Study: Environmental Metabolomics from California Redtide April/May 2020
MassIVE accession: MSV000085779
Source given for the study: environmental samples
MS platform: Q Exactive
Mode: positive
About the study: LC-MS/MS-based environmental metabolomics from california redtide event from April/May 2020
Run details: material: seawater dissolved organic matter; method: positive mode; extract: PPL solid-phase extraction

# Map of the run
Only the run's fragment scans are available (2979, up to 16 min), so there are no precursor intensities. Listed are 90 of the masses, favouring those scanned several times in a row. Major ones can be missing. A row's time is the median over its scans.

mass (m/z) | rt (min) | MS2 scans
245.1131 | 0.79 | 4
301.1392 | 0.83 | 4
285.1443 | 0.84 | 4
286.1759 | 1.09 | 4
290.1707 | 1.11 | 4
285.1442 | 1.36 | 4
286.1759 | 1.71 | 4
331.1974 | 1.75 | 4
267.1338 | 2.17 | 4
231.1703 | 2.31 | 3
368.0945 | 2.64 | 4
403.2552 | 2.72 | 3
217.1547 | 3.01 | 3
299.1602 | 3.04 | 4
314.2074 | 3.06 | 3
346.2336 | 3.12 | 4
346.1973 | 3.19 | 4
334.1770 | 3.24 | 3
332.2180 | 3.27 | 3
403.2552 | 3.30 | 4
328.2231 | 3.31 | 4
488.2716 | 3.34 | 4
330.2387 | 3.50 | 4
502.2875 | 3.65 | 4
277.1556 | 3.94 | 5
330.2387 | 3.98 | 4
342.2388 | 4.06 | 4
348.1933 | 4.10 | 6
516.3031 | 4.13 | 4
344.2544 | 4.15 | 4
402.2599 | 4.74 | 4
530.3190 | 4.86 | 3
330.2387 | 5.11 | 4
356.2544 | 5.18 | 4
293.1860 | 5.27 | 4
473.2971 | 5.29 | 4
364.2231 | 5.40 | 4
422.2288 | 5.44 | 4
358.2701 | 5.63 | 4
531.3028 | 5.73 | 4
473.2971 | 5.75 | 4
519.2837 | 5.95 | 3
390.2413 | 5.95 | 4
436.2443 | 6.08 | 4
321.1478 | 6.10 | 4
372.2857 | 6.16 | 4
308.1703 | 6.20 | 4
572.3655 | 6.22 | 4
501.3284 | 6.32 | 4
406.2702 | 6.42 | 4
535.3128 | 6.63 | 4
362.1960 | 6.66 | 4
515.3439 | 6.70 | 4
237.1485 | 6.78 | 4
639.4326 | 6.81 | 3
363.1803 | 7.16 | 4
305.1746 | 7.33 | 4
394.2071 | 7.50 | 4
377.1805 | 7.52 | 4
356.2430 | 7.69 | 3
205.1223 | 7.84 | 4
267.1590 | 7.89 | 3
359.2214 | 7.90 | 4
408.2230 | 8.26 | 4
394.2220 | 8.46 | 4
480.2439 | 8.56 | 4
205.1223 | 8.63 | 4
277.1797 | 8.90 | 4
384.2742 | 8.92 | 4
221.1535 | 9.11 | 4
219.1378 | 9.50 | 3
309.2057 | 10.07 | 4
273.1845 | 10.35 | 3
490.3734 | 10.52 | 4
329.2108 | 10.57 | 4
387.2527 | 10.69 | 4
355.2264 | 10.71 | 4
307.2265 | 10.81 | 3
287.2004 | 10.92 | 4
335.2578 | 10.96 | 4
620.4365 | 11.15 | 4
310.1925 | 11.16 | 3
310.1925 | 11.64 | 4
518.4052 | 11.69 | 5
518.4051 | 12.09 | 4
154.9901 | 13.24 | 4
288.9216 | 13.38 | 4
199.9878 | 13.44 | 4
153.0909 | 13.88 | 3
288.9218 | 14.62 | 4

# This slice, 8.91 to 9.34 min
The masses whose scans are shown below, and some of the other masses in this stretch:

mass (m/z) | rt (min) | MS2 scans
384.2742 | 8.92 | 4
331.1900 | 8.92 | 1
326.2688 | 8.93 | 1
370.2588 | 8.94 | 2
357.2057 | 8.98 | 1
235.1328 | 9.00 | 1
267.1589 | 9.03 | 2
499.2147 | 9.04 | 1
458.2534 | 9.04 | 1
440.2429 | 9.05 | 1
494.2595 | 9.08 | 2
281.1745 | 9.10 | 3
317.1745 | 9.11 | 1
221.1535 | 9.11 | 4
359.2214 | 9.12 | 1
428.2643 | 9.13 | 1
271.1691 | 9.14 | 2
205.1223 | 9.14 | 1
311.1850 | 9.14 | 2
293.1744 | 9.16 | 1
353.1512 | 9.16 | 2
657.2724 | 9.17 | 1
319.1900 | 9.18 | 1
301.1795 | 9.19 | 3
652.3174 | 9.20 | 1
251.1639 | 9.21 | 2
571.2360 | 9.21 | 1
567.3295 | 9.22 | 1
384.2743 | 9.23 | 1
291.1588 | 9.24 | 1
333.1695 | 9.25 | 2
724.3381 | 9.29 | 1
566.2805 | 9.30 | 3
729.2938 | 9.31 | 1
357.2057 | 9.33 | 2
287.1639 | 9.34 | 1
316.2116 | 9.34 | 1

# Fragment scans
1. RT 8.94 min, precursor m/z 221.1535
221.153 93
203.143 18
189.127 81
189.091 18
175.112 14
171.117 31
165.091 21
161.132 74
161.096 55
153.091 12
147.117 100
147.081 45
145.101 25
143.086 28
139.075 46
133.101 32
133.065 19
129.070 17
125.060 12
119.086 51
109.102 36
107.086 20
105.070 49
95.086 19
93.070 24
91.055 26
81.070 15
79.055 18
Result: The ion is C14H21O2+.
Peak formulas, by exact mass:
- 221.153 precursor
- 203.143 C14H19O+ (loss of H2O)
- 189.127 C13H17O+ (loss of CH4O)
- 175.112 C12H15O+ (loss of C2H6O)
- 171.117 C13H15+
- 165.091 C10H13O2+ (loss of C4H8)
- 161.132 C12H17+ (loss of C2H4O2)
- 161.096 C11H13O+ (loss of C3H8O)
- 153.091 C9H13O2+ (loss of C5H8)
- 147.117 C11H15+ (loss of C3H6O2)
- 147.081 C10H11O+ (loss of C4H10O)
- 145.101 C11H13+ (loss of C3H8O2)
- 143.086 C11H11+
- 139.075 C8H11O2+ (loss of C6H10)
- 133.101 C10H13+ (loss of C4H8O2)
- 133.065 C9H9O+ (loss of C5H12O)
- 125.060 C7H9O2+ (loss of C7H12)
- 119.086 C9H11+ (loss of C5H10O2)
- 109.102 C8H13+ (loss of C6H8O2)
- 107.086 C8H11+ (loss of C6H10O2)
- 105.070 C8H9+ (loss of C6H12O2)
- 95.086 C7H11+ (loss of C7H10O2)
- 93.070 C7H9+ (loss of C7H12O2)
- 91.055 C7H7+ (loss of C7H14O2)
- 81.070 C6H9+ (loss of C8H12O2)
- 79.055 C6H7+ (loss of C8H14O2)

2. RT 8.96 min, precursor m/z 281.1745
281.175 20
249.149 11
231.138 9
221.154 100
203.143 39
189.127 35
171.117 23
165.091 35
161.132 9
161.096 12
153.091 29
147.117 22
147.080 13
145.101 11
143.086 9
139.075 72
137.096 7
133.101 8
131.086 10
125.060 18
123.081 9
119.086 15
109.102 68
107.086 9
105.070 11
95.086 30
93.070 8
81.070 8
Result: C16H25O4+; most likely C16H24O4 as [M+H]+. No structure assigned.
Peak formulas, by exact mass:
- 281.175 precursor
- 249.149 C15H21O3+ (loss of CH4O)
- 231.138 C15H19O2+
- 221.154 C14H21O2+ (loss of C2H4O2)
- 203.143 C14H19O+ (loss of C2H6O3)
- 189.127 C13H17O+ (loss of C3H8O3)
- 171.117 C13H15+
- 165.091 C10H13O2+ (loss of C6H12O2)
- 161.132 C12H17+ (loss of C4H8O4)
- 161.096 C11H13O+ (loss of C5H12O3)
- 153.091 C9H13O2+ (loss of C7H12O2)
- 147.117 C11H15+ (loss of C5H10O4)
- 147.080 C10H11O+ (loss of C6H14O3)
- 145.101 C11H13+ (loss of C5H12O4)
- 143.086 C11H11+
- 139.075 C8H11O2+ (loss of C8H14O2)
- 137.096 C9H13O+ (loss of C7H12O3)
- 133.101 C10H13+ (loss of C6H12O4)
- 131.086 C10H11+ (loss of C6H14O4)
- 125.060 C7H9O2+ (loss of C9H16O2)
- 123.081 C8H11O+ (loss of C8H14O3)
- 119.086 C9H11+ (loss of C7H14O4)
- 109.102 C8H13+ (loss of C8H12O4)
- 107.086 C8H11+ (loss of C8H14O4)
- 105.070 C8H9+ (loss of C8H16O4)
- 95.086 C7H11+ (loss of C9H14O4)
- 93.070 C7H9+ (loss of C9H16O4)
- 81.070 C6H9+

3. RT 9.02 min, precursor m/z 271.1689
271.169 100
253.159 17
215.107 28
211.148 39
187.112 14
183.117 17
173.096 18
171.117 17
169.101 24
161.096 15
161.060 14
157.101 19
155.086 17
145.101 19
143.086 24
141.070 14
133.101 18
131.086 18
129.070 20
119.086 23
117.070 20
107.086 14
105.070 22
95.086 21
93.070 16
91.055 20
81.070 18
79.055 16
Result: The ion is C18H23O2+.
Peak formulas, by exact mass:
- 271.169 precursor
- 253.159 C18H21O+ (loss of H2O)
- 215.107 C14H15O2+ (loss of C4H8)
- 211.148 C16H19+ (loss of C2H4O2)
- 187.112 C13H15O+ (loss of C5H8O)
- 183.117 C14H15+ (loss of C4H8O2)
- 173.096 C12H13O+ (loss of C6H10O)
- 171.117 C13H15+ (loss of C5H8O2)
- 169.101 C13H13+ (loss of C5H10O2)
- 161.096 C11H13O+ (loss of C7H10O)
- 161.060 C10H9O2+ (loss of C8H14)
- 157.101 C12H13+ (loss of C6H10O2)
- 155.086 C12H11+ (loss of C6H12O2)
- 145.101 C11H13+ (loss of C7H10O2)
- 143.086 C11H11+ (loss of C7H12O2)
- 141.070 C11H9+ (loss of C7H14O2)
- 133.101 C10H13+ (loss of C8H10O2)
- 131.086 C10H11+ (loss of C8H12O2)
- 129.070 C10H9+ (loss of C8H14O2)
- 119.086 C9H11+ (loss of C9H12O2)
- 117.070 C9H9+ (loss of C9H14O2)
- 107.086 C8H11+ (loss of C10H12O2)
- 105.070 C8H9+ (loss of C10H14O2)
- 95.086 C7H11+ (loss of C11H12O2)
- 93.070 C7H9+ (loss of C11H14O2)
- 91.055 C7H7+ (loss of C11H16O2)
- 81.070 C6H9+ (loss of C12H14O2)
- 79.055 C6H7+ (loss of C12H16O2)

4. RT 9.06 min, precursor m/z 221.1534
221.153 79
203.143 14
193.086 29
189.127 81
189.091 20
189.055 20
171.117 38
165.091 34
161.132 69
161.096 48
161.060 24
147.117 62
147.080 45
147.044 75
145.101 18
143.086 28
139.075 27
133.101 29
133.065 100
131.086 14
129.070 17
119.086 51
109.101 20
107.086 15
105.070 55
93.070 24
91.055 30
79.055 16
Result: The ion is C14H21O2+.
Peak formulas, by exact mass:
- 221.153 precursor
- 203.143 C14H19O+ (loss of H2O)
- 189.127 C13H17O+ (loss of CH4O)
- 171.117 C13H15+
- 165.091 C10H13O2+ (loss of C4H8)
- 161.132 C12H17+ (loss of C2H4O2)
- 161.096 C11H13O+ (loss of C3H8O)
- 147.117 C11H15+ (loss of C3H6O2)
- 147.080 C10H11O+ (loss of C4H10O)
- 145.101 C11H13+ (loss of C3H8O2)
- 143.086 C11H11+
- 139.075 C8H11O2+ (loss of C6H10)
- 133.101 C10H13+ (loss of C4H8O2)
- 133.065 C9H9O+ (loss of C5H12O)
- 131.086 C10H11+ (loss of C4H10O2)
- 119.086 C9H11+ (loss of C5H10O2)
- 109.101 C8H13+ (loss of C6H8O2)
- 107.086 C8H11+ (loss of C6H10O2)
- 105.070 C8H9+ (loss of C6H12O2)
- 93.070 C7H9+ (loss of C7H12O2)
- 91.055 C7H7+ (loss of C7H14O2)
- 79.055 C6H7+ (loss of C8H14O2)

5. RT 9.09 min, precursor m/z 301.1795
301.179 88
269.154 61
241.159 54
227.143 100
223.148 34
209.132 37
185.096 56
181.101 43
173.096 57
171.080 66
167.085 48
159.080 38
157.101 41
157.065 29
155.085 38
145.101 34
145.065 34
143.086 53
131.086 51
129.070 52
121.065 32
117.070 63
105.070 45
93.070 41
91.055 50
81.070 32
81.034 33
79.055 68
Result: The ion is C19H25O3+.
Peak formulas, by exact mass:
- 301.179 precursor
- 269.154 C18H21O2+ (loss of CH4O)
- 241.159 C17H21O+ (loss of C2H4O2)
- 227.143 C16H19O+ (loss of C3H6O2)
- 223.148 C17H19+ (loss of C2H6O3)
- 209.132 C16H17+ (loss of C3H8O3)
- 185.096 C13H13O+ (loss of C6H12O2)
- 181.101 C14H13+ (loss of C5H12O3)
- 173.096 C12H13O+ (loss of C7H12O2)
- 171.080 C12H11O+ (loss of C7H14O2)
- 167.085 C13H11+ (loss of C6H14O3)
- 159.080 C11H11O+ (loss of C8H14O2)
- 157.101 C12H13+ (loss of C7H12O3)
- 157.065 C11H9O+ (loss of C8H16O2)
- 155.085 C12H11+ (loss of C7H14O3)
- 145.101 C11H13+ (loss of C8H12O3)
- 145.065 C10H9O+ (loss of C9H16O2)
- 143.086 C11H11+ (loss of C8H14O3)
- 131.086 C10H11+ (loss of C9H14O3)
- 129.070 C10H9+ (loss of C9H16O3)
- 121.065 C8H9O+ (loss of C11H16O2)
- 117.070 C9H9+ (loss of C10H16O3)
- 105.070 C8H9+ (loss of C11H16O3)
- 93.070 C7H9+
- 91.055 C7H7+
- 81.070 C6H9+
- 81.034 C5H5O+
- 79.055 C6H7+

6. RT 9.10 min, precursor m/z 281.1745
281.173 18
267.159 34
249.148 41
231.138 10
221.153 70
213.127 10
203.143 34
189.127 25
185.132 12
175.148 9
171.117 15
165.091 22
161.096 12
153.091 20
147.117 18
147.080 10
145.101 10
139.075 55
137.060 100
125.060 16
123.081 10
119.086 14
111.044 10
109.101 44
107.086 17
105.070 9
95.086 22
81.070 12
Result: C16H25O4+; most likely C16H24O4 as [M+H]+. No structure assigned.
Peak formulas, by exact mass:
- 281.173 precursor
- 267.159 C15H23O4+ (loss of CH2)
- 249.148 C15H21O3+ (loss of CH4O)
- 231.138 C15H19O2+
- 221.153 C14H21O2+ (loss of C2H4O2)
- 213.127 C15H17O+
- 203.143 C14H19O+ (loss of C2H6O3)
- 189.127 C13H17O+ (loss of C3H8O3)
- 185.132 C14H17+
- 175.148 C13H19+ (loss of C3H6O4)
- 171.117 C13H15+
- 165.091 C10H13O2+ (loss of C6H12O2)
- 161.096 C11H13O+ (loss of C5H12O3)
- 153.091 C9H13O2+ (loss of C7H12O2)
- 147.117 C11H15+ (loss of C5H10O4)
- 147.080 C10H11O+ (loss of C6H14O3)
- 145.101 C11H13+ (loss of C5H12O4)
- 139.075 C8H11O2+ (loss of C8H14O2)
- 137.060 C8H9O2+ (loss of C8H16O2)
- 125.060 C7H9O2+ (loss of C9H16O2)
- 123.081 C8H11O+ (loss of C8H14O3)
- 119.086 C9H11+ (loss of C7H14O4)
- 111.044 C6H7O2+ (loss of C10H18O2)
- 109.101 C8H13+ (loss of C8H12O4)
- 107.086 C8H11+ (loss of C8H14O4)
- 105.070 C8H9+ (loss of C8H16O4)
- 95.086 C7H11+ (loss of C9H14O4)
- 81.070 C6H9+

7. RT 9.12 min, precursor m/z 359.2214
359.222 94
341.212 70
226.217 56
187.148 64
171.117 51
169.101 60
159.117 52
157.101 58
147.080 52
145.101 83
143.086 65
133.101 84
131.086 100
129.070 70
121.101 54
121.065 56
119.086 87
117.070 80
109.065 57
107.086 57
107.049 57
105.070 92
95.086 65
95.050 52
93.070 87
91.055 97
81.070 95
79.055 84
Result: C22H31O4+; most likely C22H30O4 as [M+H]+. No structure assigned.
Structure candidates for C22H30O4 [M+H]+, most likely first:
- Canrenoic acid, CC12CCC(=O)C=C1C=CC1C2CCC2(C)C1CCC2(O)CCC(=O)O (23%)
- 13-epi-13-J4-NeuroP, CCC1C(=O)C=CC1C=CC(O)CC=CCC=CCC=CCCC(=O)O (4%)
- not listed (73%)
Peak formulas, by exact mass:
- 359.222 precursor
- 341.212 C22H29O3+ (loss of H2O)
- 187.148 C14H19+ (loss of C8H12O4)
- 171.117 C13H15+ (loss of C9H16O4)
- 169.101 C13H13+ (loss of C9H18O4)
- 159.117 C12H15+
- 157.101 C12H13+
- 147.080 C10H11O+
- 145.101 C11H13+
- 143.086 C11H11+
- 133.101 C10H13+
- 131.086 C10H11+
- 129.070 C10H9+
- 121.101 C9H13+
- 121.065 C8H9O+
- 119.086 C9H11+
- 117.070 C9H9+
- 109.065 C7H9O+
- 107.086 C8H11+
- 107.049 C7H7O+
- 105.070 C8H9+
- 95.086 C7H11+
- 95.050 C6H7O+
- 93.070 C7H9+
- 91.055 C7H7+
- 81.070 C6H9+
- 79.055 C6H7+

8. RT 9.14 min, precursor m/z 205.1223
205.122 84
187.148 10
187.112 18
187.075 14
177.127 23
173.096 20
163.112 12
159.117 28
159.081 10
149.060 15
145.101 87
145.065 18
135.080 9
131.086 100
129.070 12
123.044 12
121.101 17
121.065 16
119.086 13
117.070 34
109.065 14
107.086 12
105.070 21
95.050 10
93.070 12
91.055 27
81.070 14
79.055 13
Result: The ion is C13H17O2+.
Peak formulas, by exact mass:
- 205.122 precursor
- 187.112 C13H15O+ (loss of H2O)
- 177.127 C12H17O+ (loss of CO)
- 173.096 C12H13O+ (loss of CH4O)
- 163.112 C11H15O+ (loss of C2H2O)
- 159.117 C12H15+ (loss of CH2O2)
- 159.081 C11H11O+ (loss of C2H6O)
- 149.060 C9H9O2+ (loss of C4H8)
- 145.101 C11H13+ (loss of C2H4O2)
- 145.065 C10H9O+ (loss of C3H8O)
- 135.080 C9H11O+ (loss of C4H6O)
- 131.086 C10H11+ (loss of C3H6O2)
- 129.070 C10H9+ (loss of C3H8O2)
- 123.044 C7H7O2+ (loss of C6H10)
- 121.101 C9H13+ (loss of C4H4O2)
- 121.065 C8H9O+ (loss of C5H8O)
- 119.086 C9H11+ (loss of C4H6O2)
- 117.070 C9H9+ (loss of C4H8O2)
- 109.065 C7H9O+ (loss of C6H8O)
- 107.086 C8H11+ (loss of C5H6O2)
- 105.070 C8H9+ (loss of C5H8O2)
- 95.050 C6H7O+ (loss of C7H10O)
- 93.070 C7H9+ (loss of C6H8O2)
- 91.055 C7H7+ (loss of C6H10O2)
- 81.070 C6H9+ (loss of C7H8O2)
- 79.055 C6H7+ (loss of C7H10O2)

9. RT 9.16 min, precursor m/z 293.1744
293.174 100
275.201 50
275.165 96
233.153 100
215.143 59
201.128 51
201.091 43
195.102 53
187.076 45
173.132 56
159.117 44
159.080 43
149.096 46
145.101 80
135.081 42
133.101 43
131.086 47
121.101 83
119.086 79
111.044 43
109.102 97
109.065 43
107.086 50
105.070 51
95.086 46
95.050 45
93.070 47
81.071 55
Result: Level 4: C17H25O4+.
Peak formulas, by exact mass:
- 293.174 precursor
- 275.165 C17H23O3+ (loss of H2O)
- 233.153 C15H21O2+ (loss of C2H4O2)
- 215.143 C15H19O+ (loss of C2H6O3)
- 201.128 C14H17O+ (loss of C3H8O3)
- 195.102 C11H15O3+ (loss of C6H10O)
- 173.132 C13H17+ (loss of C4H8O4)
- 159.117 C12H15+ (loss of C5H10O4)
- 159.080 C11H11O+ (loss of C6H14O3)
- 149.096 C10H13O+ (loss of C7H12O3)
- 145.101 C11H13+ (loss of C6H12O4)
- 135.081 C9H11O+ (loss of C8H14O3)
- 133.101 C10H13+ (loss of C7H12O4)
- 131.086 C10H11+ (loss of C7H14O4)
- 121.101 C9H13+ (loss of C8H12O4)
- 119.086 C9H11+ (loss of C8H14O4)
- 111.044 C6H7O2+ (loss of C11H18O2)
- 109.102 C8H13+ (loss of C9H12O4)
- 109.065 C7H9O+ (loss of C10H16O3)
- 107.086 C8H11+ (loss of C9H14O4)
- 105.070 C8H9+ (loss of C9H16O4)
- 95.086 C7H11+ (loss of C10H14O4)
- 95.050 C6H7O+ (loss of C11H18O3)
- 93.070 C7H9+
- 81.071 C6H9+

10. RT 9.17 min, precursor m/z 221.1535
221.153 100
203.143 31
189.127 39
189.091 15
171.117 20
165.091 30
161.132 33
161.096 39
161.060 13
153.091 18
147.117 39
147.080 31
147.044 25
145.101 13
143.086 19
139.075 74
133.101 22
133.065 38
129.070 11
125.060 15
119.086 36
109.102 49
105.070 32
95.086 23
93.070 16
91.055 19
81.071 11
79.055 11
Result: The ion is C14H21O2+.
Peak formulas, by exact mass:
- 221.153 precursor
- 203.143 C14H19O+ (loss of H2O)
- 189.127 C13H17O+ (loss of CH4O)
- 171.117 C13H15+
- 165.091 C10H13O2+ (loss of C4H8)
- 161.132 C12H17+ (loss of C2H4O2)
- 161.096 C11H13O+ (loss of C3H8O)
- 153.091 C9H13O2+ (loss of C5H8)
- 147.117 C11H15+ (loss of C3H6O2)
- 147.080 C10H11O+ (loss of C4H10O)
- 145.101 C11H13+ (loss of C3H8O2)
- 143.086 C11H11+
- 139.075 C8H11O2+ (loss of C6H10)
- 133.101 C10H13+ (loss of C4H8O2)
- 133.065 C9H9O+ (loss of C5H12O)
- 125.060 C7H9O2+ (loss of C7H12)
- 119.086 C9H11+ (loss of C5H10O2)
- 109.102 C8H13+ (loss of C6H8O2)
- 105.070 C8H9+ (loss of C6H12O2)
- 95.086 C7H11+ (loss of C7H10O2)
- 93.070 C7H9+ (loss of C7H12O2)
- 91.055 C7H7+ (loss of C7H14O2)
- 81.071 C6H9+ (loss of C8H12O2)
- 79.055 C6H7+ (loss of C8H14O2)

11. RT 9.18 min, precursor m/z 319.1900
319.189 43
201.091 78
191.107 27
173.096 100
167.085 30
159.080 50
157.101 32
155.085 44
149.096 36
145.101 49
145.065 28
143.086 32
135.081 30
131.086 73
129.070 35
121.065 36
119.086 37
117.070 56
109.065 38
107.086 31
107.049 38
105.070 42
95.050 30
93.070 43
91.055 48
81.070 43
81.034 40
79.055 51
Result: C19H27O4+; most likely C19H26O4 as [M+H]+. No structure assigned.
Peak formulas, by exact mass:
- 319.189 precursor
- 201.091 C13H13O2+ (loss of C6H14O2)
- 191.107 C12H15O2+ (loss of C7H12O2)
- 173.096 C12H13O+ (loss of C7H14O3)
- 167.085 C13H11+
- 159.080 C11H11O+ (loss of C8H16O3)
- 157.101 C12H13+ (loss of C7H14O4)
- 155.085 C12H11+ (loss of C7H16O4)
- 149.096 C10H13O+ (loss of C9H14O3)
- 145.101 C11H13+ (loss of C8H14O4)
- 145.065 C10H9O+ (loss of C9H18O3)
- 143.086 C11H11+ (loss of C8H16O4)
- 135.081 C9H11O+ (loss of C10H16O3)
- 131.086 C10H11+ (loss of C9H16O4)
- 129.070 C10H9+ (loss of C9H18O4)
- 121.065 C8H9O+ (loss of C11H18O3)
- 119.086 C9H11+
- 117.070 C9H9+
- 109.065 C7H9O+
- 107.086 C8H11+
- 107.049 C7H7O+
- 105.070 C8H9+
- 95.050 C6H7O+
- 93.070 C7H9+
- 91.055 C7H7+
- 81.070 C6H9+
- 81.034 C5H5O+
- 79.055 C6H7+

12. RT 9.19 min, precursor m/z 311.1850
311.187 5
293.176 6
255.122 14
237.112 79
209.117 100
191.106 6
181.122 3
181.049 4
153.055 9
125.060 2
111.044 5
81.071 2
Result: C17H27O5+; most likely C17H26O5 as [M+H]+. No structure assigned.
Peak formulas, by exact mass:
- 311.187 precursor
- 293.176 C17H25O4+ (loss of H2O)
- 255.122 C13H19O5+ (loss of C4H8)
- 237.112 C13H17O4+ (loss of C4H10O)
- 209.117 C12H17O3+ (loss of C5H10O2)
- 191.106 C12H15O2+ (loss of C5H12O3)
- 181.049 C9H9O4+ (loss of C8H18O)
- 153.055 C8H9O3+ (loss of C9H18O2)
- 111.044 C6H7O2+

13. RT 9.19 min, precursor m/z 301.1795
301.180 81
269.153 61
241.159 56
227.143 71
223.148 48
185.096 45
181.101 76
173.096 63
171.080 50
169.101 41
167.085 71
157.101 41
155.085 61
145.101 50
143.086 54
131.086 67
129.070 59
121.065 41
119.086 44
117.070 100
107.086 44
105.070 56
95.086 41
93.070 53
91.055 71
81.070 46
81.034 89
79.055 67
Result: The ion is C19H25O3+.
Peak formulas, by exact mass:
- 301.180 precursor
- 269.153 C18H21O2+ (loss of CH4O)
- 241.159 C17H21O+ (loss of C2H4O2)
- 227.143 C16H19O+ (loss of C3H6O2)
- 223.148 C17H19+ (loss of C2H6O3)
- 185.096 C13H13O+ (loss of C6H12O2)
- 181.101 C14H13+ (loss of C5H12O3)
- 173.096 C12H13O+ (loss of C7H12O2)
- 171.080 C12H11O+ (loss of C7H14O2)
- 169.101 C13H13+ (loss of C6H12O3)
- 167.085 C13H11+ (loss of C6H14O3)
- 157.101 C12H13+ (loss of C7H12O3)
- 155.085 C12H11+ (loss of C7H14O3)
- 145.101 C11H13+ (loss of C8H12O3)
- 143.086 C11H11+ (loss of C8H14O3)
- 131.086 C10H11+ (loss of C9H14O3)
- 129.070 C10H9+ (loss of C9H16O3)
- 121.065 C8H9O+ (loss of C11H16O2)
- 119.086 C9H11+ (loss of C10H14O3)
- 117.070 C9H9+ (loss of C10H16O3)
- 107.086 C8H11+ (loss of C11H14O3)
- 105.070 C8H9+ (loss of C11H16O3)
- 95.086 C7H11+
- 93.070 C7H9+
- 91.055 C7H7+
- 81.070 C6H9+
- 81.034 C5H5O+
- 79.055 C6H7+

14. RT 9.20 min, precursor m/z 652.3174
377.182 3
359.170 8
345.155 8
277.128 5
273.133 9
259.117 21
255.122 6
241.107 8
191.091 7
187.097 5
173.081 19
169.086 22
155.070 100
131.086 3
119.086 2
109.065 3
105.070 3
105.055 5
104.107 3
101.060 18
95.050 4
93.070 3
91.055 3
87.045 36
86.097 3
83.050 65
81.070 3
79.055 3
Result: C29H50NO15+; most likely C29H46O15 as [M+NH4]+. No structure assigned. Likely class: Carboxylic acids and derivatives.
Peak formulas, by exact mass:
- 359.170 C17H27O8+
- 345.155 C16H25O8+
- 277.128 C12H21O7+
- 273.133 C13H21O6+
- 259.117 C12H19O6+
- 255.122 C13H19O5+
- 241.107 C12H17O5+
- 191.091 C8H15O5+
- 187.097 C9H15O4+
- 173.081 C8H13O4+
- 169.086 C9H13O3+
- 155.070 C8H11O3+
- 105.055 C4H9O3+
- 101.060 C5H9O2+
- 87.045 C4H7O2+
- 83.050 C5H7O+

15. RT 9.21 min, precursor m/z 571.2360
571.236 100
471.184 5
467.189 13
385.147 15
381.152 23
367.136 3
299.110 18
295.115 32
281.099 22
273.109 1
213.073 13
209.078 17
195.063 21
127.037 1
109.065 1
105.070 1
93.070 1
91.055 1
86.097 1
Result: C25H40NaO13+; most likely C25H40O13 as [M+Na]+. No structure assigned. Likely class: Carboxylic acids and derivatives.
Structure candidates for C25H40O13 [M+Na]+, most likely first:
- COC(=O)CC(C)OC(=O)CC(C)OC(=O)CC(C)OC(=O)CC(C)OC(=O)CC(C)OC(=O)CC(C)O (in silico) (18%)
- CCC(O)C(=O)OC(CC)C(=O)OC(CC)C(=O)OC(CC)C(=O)OC(CC)C(=O)OC(CC)C(=O)OC (4%)
- not listed (78%)
Peak formulas, by exact mass:
- 571.236 precursor
- 471.184 C20H32NaO11+ (loss of C5H8O2)
- 467.189 C21H32NaO10+ (loss of C4H8O3)
- 385.147 C16H26NaO9+ (loss of C9H14O4)
- 381.152 C17H26NaO8+ (loss of C8H14O5)
- 367.136 C16H24NaO8+
- 299.110 C12H20NaO7+
- 295.115 C13H20NaO6+
- 281.099 C12H18NaO6+
- 213.073 C8H14NaO5+
- 209.078 C9H14NaO4+
- 195.063 C8H12NaO4+

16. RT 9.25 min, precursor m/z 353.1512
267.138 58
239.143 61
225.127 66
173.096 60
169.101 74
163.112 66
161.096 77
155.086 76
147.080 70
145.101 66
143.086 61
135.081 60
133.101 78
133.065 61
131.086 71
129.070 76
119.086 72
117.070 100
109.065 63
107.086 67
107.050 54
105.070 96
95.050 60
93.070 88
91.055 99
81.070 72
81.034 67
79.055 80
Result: Tentative composition C20H26KO3+. This ion alone may not settle the call.
Peak formulas, by exact mass:
- 267.138 C18H19O2+
- 239.143 C17H19O+ (loss of C3H7KO2)
- 225.127 C16H17O+ (loss of C4H9KO2)
- 173.096 C12H13O+ (loss of C8H13KO2)
- 169.101 C13H13+ (loss of C7H13KO3)
- 163.112 C11H15O+ (loss of C9H11KO2)
- 161.096 C11H13O+ (loss of C9H13KO2)
- 155.086 C12H11+ (loss of C8H15KO3)
- 147.080 C10H11O+
- 145.101 C11H13+
- 143.086 C11H11+
- 135.081 C9H11O+
- 133.101 C10H13+
- 133.065 C9H9O+
- 131.086 C10H11+
- 129.070 C10H9+
- 119.086 C9H11+
- 117.070 C9H9+
- 109.065 C7H9O+
- 107.086 C8H11+
- 107.050 C7H7O+
- 105.070 C8H9+
- 95.050 C6H7O+
- 93.070 C7H9+
- 91.055 C7H7+
- 81.070 C6H9+
- 81.034 C5H5O+
- 79.055 C6H7+

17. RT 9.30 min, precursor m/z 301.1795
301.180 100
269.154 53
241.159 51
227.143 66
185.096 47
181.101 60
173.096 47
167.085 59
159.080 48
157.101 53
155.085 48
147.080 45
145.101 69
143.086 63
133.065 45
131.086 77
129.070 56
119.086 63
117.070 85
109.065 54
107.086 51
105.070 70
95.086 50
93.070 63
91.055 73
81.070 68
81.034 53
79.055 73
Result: The ion is C19H25O3+.
Peak formulas, by exact mass:
- 301.180 precursor
- 269.154 C18H21O2+ (loss of CH4O)
- 241.159 C17H21O+ (loss of C2H4O2)
- 227.143 C16H19O+ (loss of C3H6O2)
- 185.096 C13H13O+ (loss of C6H12O2)
- 181.101 C14H13+ (loss of C5H12O3)
- 173.096 C12H13O+ (loss of C7H12O2)
- 167.085 C13H11+ (loss of C6H14O3)
- 159.080 C11H11O+ (loss of C8H14O2)
- 157.101 C12H13+ (loss of C7H12O3)
- 155.085 C12H11+ (loss of C7H14O3)
- 147.080 C10H11O+ (loss of C9H14O2)
- 145.101 C11H13+ (loss of C8H12O3)
- 143.086 C11H11+ (loss of C8H14O3)
- 133.065 C9H9O+ (loss of C10H16O2)
- 131.086 C10H11+ (loss of C9H14O3)
- 129.070 C10H9+ (loss of C9H16O3)
- 119.086 C9H11+ (loss of C10H14O3)
- 117.070 C9H9+ (loss of C10H16O3)
- 109.065 C7H9O+ (loss of C12H16O2)
- 107.086 C8H11+ (loss of C11H14O3)
- 105.070 C8H9+ (loss of C11H16O3)
- 95.086 C7H11+
- 93.070 C7H9+
- 91.055 C7H7+
- 81.070 C6H9+
- 81.034 C5H5O+
- 79.055 C6H7+

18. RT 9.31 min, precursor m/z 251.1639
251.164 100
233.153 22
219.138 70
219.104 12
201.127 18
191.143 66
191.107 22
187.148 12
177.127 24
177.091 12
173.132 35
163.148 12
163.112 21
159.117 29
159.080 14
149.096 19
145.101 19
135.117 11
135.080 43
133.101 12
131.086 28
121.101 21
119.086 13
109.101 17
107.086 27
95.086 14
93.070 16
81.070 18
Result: The ion is C15H23O3+.
Peak formulas, by exact mass:
- 251.164 precursor
- 233.153 C15H21O2+ (loss of H2O)
- 219.138 C14H19O2+ (loss of CH4O)
- 201.127 C14H17O+
- 191.143 C13H19O+ (loss of C2H4O2)
- 191.107 C12H15O2+ (loss of C3H8O)
- 187.148 C14H19+ (loss of CH2O2 + H2O)
- 177.127 C12H17O+ (loss of C3H6O2)
- 177.091 C11H13O2+ (loss of C4H10O)
- 173.132 C13H17+ (loss of C2H6O3)
- 163.148 C12H19+ (loss of C3H4O3)
- 163.112 C11H15O+ (loss of C4H8O2)
- 159.117 C12H15+ (loss of C3H8O3)
- 149.096 C10H13O+ (loss of C5H10O2)
- 145.101 C11H13+ (loss of C4H10O3)
- 135.117 C10H15+ (loss of C5H8O3)
- 135.080 C9H11O+ (loss of C6H12O2)
- 133.101 C10H13+ (loss of C5H10O3)
- 131.086 C10H11+ (loss of C5H12O3)
- 121.101 C9H13+ (loss of C6H10O3)
- 119.086 C9H11+ (loss of C6H12O3)
- 109.101 C8H13+ (loss of C7H10O3)
- 107.086 C8H11+ (loss of C7H12O3)
- 95.086 C7H11+ (loss of C8H12O3)
- 93.070 C7H9+ (loss of C8H14O3)
- 81.070 C6H9+ (loss of C9H14O3)

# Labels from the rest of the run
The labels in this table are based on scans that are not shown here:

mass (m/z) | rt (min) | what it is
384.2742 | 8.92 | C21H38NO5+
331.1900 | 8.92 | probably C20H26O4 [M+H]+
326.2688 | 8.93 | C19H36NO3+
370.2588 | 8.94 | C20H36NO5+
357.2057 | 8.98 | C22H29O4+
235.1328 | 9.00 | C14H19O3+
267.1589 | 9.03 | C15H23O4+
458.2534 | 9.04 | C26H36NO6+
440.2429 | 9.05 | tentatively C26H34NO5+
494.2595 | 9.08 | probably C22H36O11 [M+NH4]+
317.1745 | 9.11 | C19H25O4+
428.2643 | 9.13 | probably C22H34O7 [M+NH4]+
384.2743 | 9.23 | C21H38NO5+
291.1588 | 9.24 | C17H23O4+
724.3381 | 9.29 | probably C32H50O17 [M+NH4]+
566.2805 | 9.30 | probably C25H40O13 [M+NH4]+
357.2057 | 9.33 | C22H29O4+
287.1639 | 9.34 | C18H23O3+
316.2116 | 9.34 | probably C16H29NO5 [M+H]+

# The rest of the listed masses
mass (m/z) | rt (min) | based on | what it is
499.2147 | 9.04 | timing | probably [M+Na]+ of the molecule that gives 494.2595 (C22H36O11)
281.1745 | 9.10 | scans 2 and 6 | probably C16H24O4 [M+H]+
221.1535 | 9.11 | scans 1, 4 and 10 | C14H21O2+
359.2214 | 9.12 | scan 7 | probably C22H30O4 [M+H]+
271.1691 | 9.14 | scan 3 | C18H23O2+
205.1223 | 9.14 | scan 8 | C13H17O2+
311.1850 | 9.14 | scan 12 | probably C17H26O5 [M+H]+
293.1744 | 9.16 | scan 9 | C17H25O4+
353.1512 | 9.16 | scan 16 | tentatively C20H26KO3+
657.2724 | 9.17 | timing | probably [M+Na]+ of the molecule that gives 652.3174 (C29H46O15)
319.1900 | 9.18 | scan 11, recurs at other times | probably C19H26O4 [M+H]+ (perhaps background, or a peak's tail)
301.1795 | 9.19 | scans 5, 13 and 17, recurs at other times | C19H25O3+ (perhaps background, or a peak's tail)
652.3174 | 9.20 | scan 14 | probably C29H46O15 [M+NH4]+
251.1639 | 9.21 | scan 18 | C15H23O3+
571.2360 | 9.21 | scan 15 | probably C25H40O13 [M+Na]+
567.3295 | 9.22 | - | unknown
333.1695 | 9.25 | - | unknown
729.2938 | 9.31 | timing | probably [M+Na]+ of the molecule that gives 724.3381 (C32H50O17)

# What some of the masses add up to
- At 9.08 min, 2 masses probably come from one molecule, C22H36O11: 494.2595 [M+NH4]+ and 499.2147 [M+Na]+.
- At 9.20 min, 2 masses probably come from one molecule, C29H46O15: 652.3174 [M+NH4]+ and 657.2724 [M+Na]+.
- At 9.29 min, 2 masses probably come from one molecule, C32H50O17: 724.3381 [M+NH4]+ and 729.2938 [M+Na]+.